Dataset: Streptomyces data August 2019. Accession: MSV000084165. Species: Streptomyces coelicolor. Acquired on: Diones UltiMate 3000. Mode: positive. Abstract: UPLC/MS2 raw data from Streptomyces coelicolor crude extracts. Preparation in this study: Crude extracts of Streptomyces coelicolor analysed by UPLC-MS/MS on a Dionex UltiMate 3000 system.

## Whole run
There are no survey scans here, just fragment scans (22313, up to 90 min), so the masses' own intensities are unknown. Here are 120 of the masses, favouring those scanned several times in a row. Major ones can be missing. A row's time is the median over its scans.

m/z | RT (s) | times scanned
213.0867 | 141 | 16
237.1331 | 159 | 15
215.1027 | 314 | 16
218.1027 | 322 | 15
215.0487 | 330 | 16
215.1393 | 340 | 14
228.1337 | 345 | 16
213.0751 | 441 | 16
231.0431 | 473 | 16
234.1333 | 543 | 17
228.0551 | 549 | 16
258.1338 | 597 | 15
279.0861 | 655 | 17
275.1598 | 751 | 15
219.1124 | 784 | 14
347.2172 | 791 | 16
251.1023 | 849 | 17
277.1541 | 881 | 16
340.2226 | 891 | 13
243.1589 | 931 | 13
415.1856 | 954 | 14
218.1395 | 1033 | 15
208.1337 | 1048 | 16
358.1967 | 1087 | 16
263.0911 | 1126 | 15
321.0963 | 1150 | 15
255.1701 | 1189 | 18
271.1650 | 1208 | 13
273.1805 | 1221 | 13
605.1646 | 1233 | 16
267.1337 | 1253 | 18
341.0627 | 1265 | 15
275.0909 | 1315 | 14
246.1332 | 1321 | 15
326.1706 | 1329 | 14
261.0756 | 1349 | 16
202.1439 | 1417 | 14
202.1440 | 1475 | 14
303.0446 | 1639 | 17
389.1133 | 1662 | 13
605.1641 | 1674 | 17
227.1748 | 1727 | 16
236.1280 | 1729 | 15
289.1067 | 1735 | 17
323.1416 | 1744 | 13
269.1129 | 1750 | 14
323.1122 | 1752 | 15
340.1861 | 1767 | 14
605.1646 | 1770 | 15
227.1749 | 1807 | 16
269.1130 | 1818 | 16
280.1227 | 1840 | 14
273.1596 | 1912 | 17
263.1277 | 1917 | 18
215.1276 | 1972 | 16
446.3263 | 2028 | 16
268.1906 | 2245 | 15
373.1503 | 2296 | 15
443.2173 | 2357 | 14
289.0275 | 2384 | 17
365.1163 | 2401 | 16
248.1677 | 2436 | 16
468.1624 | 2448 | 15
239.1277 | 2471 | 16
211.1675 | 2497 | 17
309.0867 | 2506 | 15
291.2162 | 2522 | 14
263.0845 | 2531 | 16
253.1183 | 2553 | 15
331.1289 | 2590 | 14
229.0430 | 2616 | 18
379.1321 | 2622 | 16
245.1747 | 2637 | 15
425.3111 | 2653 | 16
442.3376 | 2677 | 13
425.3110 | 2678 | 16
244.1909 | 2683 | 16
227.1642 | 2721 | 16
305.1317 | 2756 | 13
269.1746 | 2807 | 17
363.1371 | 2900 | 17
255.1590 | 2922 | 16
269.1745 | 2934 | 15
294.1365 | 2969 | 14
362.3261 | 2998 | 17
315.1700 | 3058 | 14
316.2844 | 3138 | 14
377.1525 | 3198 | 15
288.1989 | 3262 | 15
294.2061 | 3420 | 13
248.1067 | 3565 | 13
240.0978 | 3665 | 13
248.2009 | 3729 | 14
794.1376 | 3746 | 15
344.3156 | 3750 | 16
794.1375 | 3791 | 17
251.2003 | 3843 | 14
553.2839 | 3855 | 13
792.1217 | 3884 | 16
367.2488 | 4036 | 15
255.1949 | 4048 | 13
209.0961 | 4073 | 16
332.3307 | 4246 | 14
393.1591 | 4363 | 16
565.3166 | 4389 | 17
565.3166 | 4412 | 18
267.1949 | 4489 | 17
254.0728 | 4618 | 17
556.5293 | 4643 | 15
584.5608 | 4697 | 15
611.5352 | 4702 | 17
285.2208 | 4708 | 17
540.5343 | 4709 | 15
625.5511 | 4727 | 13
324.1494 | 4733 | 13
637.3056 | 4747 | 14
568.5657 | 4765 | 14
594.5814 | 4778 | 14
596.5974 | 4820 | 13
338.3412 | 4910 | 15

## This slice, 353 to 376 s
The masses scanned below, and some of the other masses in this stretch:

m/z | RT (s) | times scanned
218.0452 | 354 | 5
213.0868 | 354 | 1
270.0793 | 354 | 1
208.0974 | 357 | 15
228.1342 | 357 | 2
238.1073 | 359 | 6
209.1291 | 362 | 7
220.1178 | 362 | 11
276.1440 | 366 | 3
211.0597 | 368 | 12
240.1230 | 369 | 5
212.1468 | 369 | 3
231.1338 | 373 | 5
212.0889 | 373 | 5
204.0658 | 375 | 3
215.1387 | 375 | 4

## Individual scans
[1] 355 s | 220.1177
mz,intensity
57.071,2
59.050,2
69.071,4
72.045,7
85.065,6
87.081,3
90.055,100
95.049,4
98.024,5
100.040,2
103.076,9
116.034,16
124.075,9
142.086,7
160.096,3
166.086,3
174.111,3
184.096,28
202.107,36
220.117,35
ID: [M+H]+, C9H17NO5, C(C)(C)(CO)C(O)C(=O)NCCC(=O)O, pantothenic acid [level 2].
Peak formulas, by exact mass:
- 220.117 precursor
- 202.107 C9H16NO4+ loss of H2O
- 184.096 C9H14NO3+ loss of 2 H2O
- 174.111 C8H16NO3+ loss of CH2O2
- 166.086 C9H12NO2+ loss of 3 H2O
- 160.096 C7H14NO3+ loss of C2H4O2
- 142.086 C7H12NO2+ loss of C2H6O3
- 124.075 C7H10NO+
- 116.034 C4H6NO3+ loss of C5H12O2
- 103.076 C5H11O2+ loss of C4H7NO3
- 100.040 C4H6NO2+ loss of C5H12O3
- 98.024 C4H4NO2+
- 95.049 C6H7O+
- 90.055 C3H8NO2+ loss of C6H10O3
- 87.081 C5H11O+ loss of C4H7NO4
- 85.065 C5H9O+ loss of C4H9NO4
- 72.045 C3H6NO+ loss of C6H12O4
- 69.071 C5H9+ loss of C4H9NO5
- 59.050 C3H7O+ loss of C6H11NO4
- 57.071 C4H9+ loss of C5H9NO5

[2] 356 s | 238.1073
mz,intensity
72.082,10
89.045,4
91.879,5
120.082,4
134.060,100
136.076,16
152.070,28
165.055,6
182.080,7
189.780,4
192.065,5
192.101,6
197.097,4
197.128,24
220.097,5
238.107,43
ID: Ion formula C12H16NO4+; adduct and structure open. Confidence 0.99.
Peak formulas, by exact mass:
- 238.107 precursor
- 220.097 C12H14NO3+ loss of H2O
- 192.101 C11H14NO2+ loss of CH2O2
- 192.065 C10H10NO3+ loss of C2H6O
- 182.080 C9H12NO3+ loss of C3H4O
- 165.055 C9H9O3+ loss of C3H7NO
- 152.070 C8H10NO2+ loss of C4H6O2
- 136.076 C8H10NO+ loss of C4H6O3
- 134.060 C8H8NO+ loss of C4H8O3
- 72.082 C4H10N+ loss of C8H6O4

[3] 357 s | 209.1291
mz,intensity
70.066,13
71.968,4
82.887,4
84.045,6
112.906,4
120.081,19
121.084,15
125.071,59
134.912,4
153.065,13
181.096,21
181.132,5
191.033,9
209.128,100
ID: Ion formula C11H17N2O2+; adduct and structure open. Confidence 0.92. Likely class: Carboxylic acids and derivatives.
Peak formulas, by exact mass:
- 209.128 precursor
- 181.132 C10H17N2O+ loss of CO
- 181.096 C9H13N2O2+ loss of C2H4
- 153.065 C7H9N2O2+ loss of C4H8
- 125.071 C6H9N2O+ loss of C5H8O
- 120.081 C8H10N+ loss of C3H7NO2
- 84.045 C4H6NO+ loss of C7H11NO
- 70.066 C4H8N+ loss of C7H9NO2

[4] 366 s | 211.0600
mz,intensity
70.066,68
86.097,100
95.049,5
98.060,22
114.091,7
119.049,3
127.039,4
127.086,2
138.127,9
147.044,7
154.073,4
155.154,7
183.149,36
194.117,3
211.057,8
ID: Fragments with one fitting formula: 95.049 C6H7O+. No formula scored well. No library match.

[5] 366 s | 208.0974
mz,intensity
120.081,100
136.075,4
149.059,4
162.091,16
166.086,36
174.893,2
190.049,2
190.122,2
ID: Likely N-acetylphenylalanine, CC(=O)NC(Cc1ccccc1)C(=O)O or a close isomer (C11H13NO3, [M+H]+). Confidence 0.75.
Peak formulas, by exact mass:
- 166.086 C9H12NO2+ loss of C2H2O
- 162.091 C10H12NO+ loss of CH2O2
- 120.081 C8H10N+ loss of C3H4O3
Chance of each structure for C11H13NO3 [M+H]+:
- N-acetylphenylalanine, CC(=O)NC(Cc1ccccc1)C(=O)O, p=0.46
- not listed, p=0.54

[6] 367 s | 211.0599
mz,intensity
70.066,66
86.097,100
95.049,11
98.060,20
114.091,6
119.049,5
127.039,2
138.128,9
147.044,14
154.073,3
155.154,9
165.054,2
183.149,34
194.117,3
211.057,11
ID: Losses from the precursor: CH2O2 + H2O to 147.044. Fragments with one fitting formula: 95.049 C6H7O+. No formula scored well. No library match.

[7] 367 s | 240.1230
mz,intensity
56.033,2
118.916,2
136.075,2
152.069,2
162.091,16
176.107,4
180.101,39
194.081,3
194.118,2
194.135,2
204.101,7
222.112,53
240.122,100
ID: C12H18NO4+; most likely C12H17NO4 as [M+H]+. No structure assigned. Confidence 0.96.
Peak formulas, by exact mass:
- 240.122 precursor
- 222.112 C12H16NO3+ loss of H2O
- 204.101 C12H14NO2+ loss of 2 H2O
- 194.118 C11H16NO2+ loss of CH2O2
- 194.081 C10H12NO3+ loss of C2H6O
- 180.101 C10H14NO2+ loss of C2H4O2
- 176.107 C11H14NO+ loss of CH2O2 + H2O
- 162.091 C10H12NO+ loss of C2H6O3
- 136.075 C8H10NO+ loss of C4H8O3

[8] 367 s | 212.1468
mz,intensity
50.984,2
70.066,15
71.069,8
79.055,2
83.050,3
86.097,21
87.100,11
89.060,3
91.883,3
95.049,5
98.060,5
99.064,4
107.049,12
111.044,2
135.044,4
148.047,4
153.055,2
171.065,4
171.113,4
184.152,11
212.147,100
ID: Losses from the precursor: CO to 184.152. Fragments with one fitting formula: 86.097 C5H12N+, 79.055 C6H7+, 70.066 C4H8N+. No formula scored well. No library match.

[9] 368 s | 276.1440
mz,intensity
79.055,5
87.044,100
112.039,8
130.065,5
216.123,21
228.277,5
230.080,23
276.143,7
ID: [M+H]+ of C12H21NO6, probably 2-[bis(2-acetyloxyethyl)amino]ethyl acetate, CC(=O)OCCN(CCOC(C)=O)CCOC(C)=O. Confidence 0.77.
Peak formulas, by exact mass:
- 276.143 precursor
- 216.123 C10H18NO4+ loss of C2H4O2
- 130.065 C9H8N+
- 112.039 C5H6NO2+ loss of C7H16O4
- 87.044 C4H7O2+ loss of C8H15NO4
- 79.055 C6H7+ loss of C6H15NO6
Chance of each structure for C12H21NO6 [M+H]+:
- 2-[bis(2-acetyloxyethyl)amino]ethyl acetate, CC(=O)OCCN(CCOC(C)=O)CCOC(C)=O, p=0.77
- not listed, p=0.23

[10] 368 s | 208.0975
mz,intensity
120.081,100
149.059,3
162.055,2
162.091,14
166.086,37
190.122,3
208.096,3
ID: Likely N-acetylphenylalanine, CC(=O)NC(Cc1ccccc1)C(=O)O or a close isomer (C11H13NO3, [M+H]+). Confidence 0.75. Likely class: Carboxylic acids and derivatives.
Peak formulas, by exact mass:
- 208.096 precursor
- 166.086 C9H12NO2+ loss of C2H2O
- 162.091 C10H12NO+ loss of CH2O2
- 120.081 C8H10N+ loss of C3H4O3
Chance of each structure for C11H13NO3 [M+H]+:
- N-acetylphenylalanine, CC(=O)NC(Cc1ccccc1)C(=O)O, p=0.46
- not listed, p=0.54

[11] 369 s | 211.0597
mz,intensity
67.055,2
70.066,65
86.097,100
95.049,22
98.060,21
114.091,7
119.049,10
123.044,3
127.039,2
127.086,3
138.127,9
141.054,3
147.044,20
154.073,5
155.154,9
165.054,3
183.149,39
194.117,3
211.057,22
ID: Losses from the precursor: CH2O2 + H2O to 147.044. Fragments with one fitting formula: 95.049 C6H7O+. No formula scored well. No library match.

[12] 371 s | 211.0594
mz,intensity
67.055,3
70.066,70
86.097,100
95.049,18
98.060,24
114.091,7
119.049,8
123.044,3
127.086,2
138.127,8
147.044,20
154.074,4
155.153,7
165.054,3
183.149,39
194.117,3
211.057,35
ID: Losses from the precursor: CH2O2 + H2O to 147.044. Fragments with one fitting formula: 95.049 C6H7O+. No formula scored well. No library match.

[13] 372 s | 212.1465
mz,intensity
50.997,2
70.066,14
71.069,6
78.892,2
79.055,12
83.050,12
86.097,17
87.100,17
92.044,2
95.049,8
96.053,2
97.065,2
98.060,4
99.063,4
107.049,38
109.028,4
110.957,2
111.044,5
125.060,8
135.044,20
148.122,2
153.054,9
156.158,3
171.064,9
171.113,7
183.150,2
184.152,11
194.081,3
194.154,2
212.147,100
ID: Losses from the precursor: CO to 184.152. Fragments with one fitting formula: 86.097 C5H12N+, 79.055 C6H7+, 70.066 C4H8N+. No formula scored well. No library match.

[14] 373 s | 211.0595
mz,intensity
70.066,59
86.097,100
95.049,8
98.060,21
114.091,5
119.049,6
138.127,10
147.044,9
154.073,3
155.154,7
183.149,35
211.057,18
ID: Fragments with one fitting formula: 95.049 C6H7O+. No formula scored well. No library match.

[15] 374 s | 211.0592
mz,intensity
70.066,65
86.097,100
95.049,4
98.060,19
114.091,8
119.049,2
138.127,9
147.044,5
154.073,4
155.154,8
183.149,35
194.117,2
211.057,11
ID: No formula scored well. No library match.

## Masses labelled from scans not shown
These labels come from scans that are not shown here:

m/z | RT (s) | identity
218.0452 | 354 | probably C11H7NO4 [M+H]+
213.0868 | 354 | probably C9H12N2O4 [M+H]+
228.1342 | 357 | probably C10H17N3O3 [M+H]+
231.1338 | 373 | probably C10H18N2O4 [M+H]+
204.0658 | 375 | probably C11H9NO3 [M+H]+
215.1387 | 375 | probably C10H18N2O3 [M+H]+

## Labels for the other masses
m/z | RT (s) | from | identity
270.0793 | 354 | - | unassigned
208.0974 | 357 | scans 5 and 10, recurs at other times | likely N-acetylphenylalanine or an isomer, C11H13NO3 [M+H]+ (perhaps background, or a peak's tail)
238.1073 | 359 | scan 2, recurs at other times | C12H16NO4+ (perhaps background, or a peak's tail)
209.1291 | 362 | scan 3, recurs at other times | C11H17N2O2+ (perhaps background, or a peak's tail)
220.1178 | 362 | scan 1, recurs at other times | putatively pantothenic acid, C9H17NO5 [M+H]+ (perhaps background, or a peak's tail)
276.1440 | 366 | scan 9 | likely 2-[bis(2-acetyloxyethyl)amino]ethyl acetate, C12H21NO6 [M+H]+, usually a lab contaminant
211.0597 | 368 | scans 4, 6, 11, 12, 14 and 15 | unassigned
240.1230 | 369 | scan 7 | probably C12H17NO4 [M+H]+
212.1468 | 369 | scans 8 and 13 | unassigned
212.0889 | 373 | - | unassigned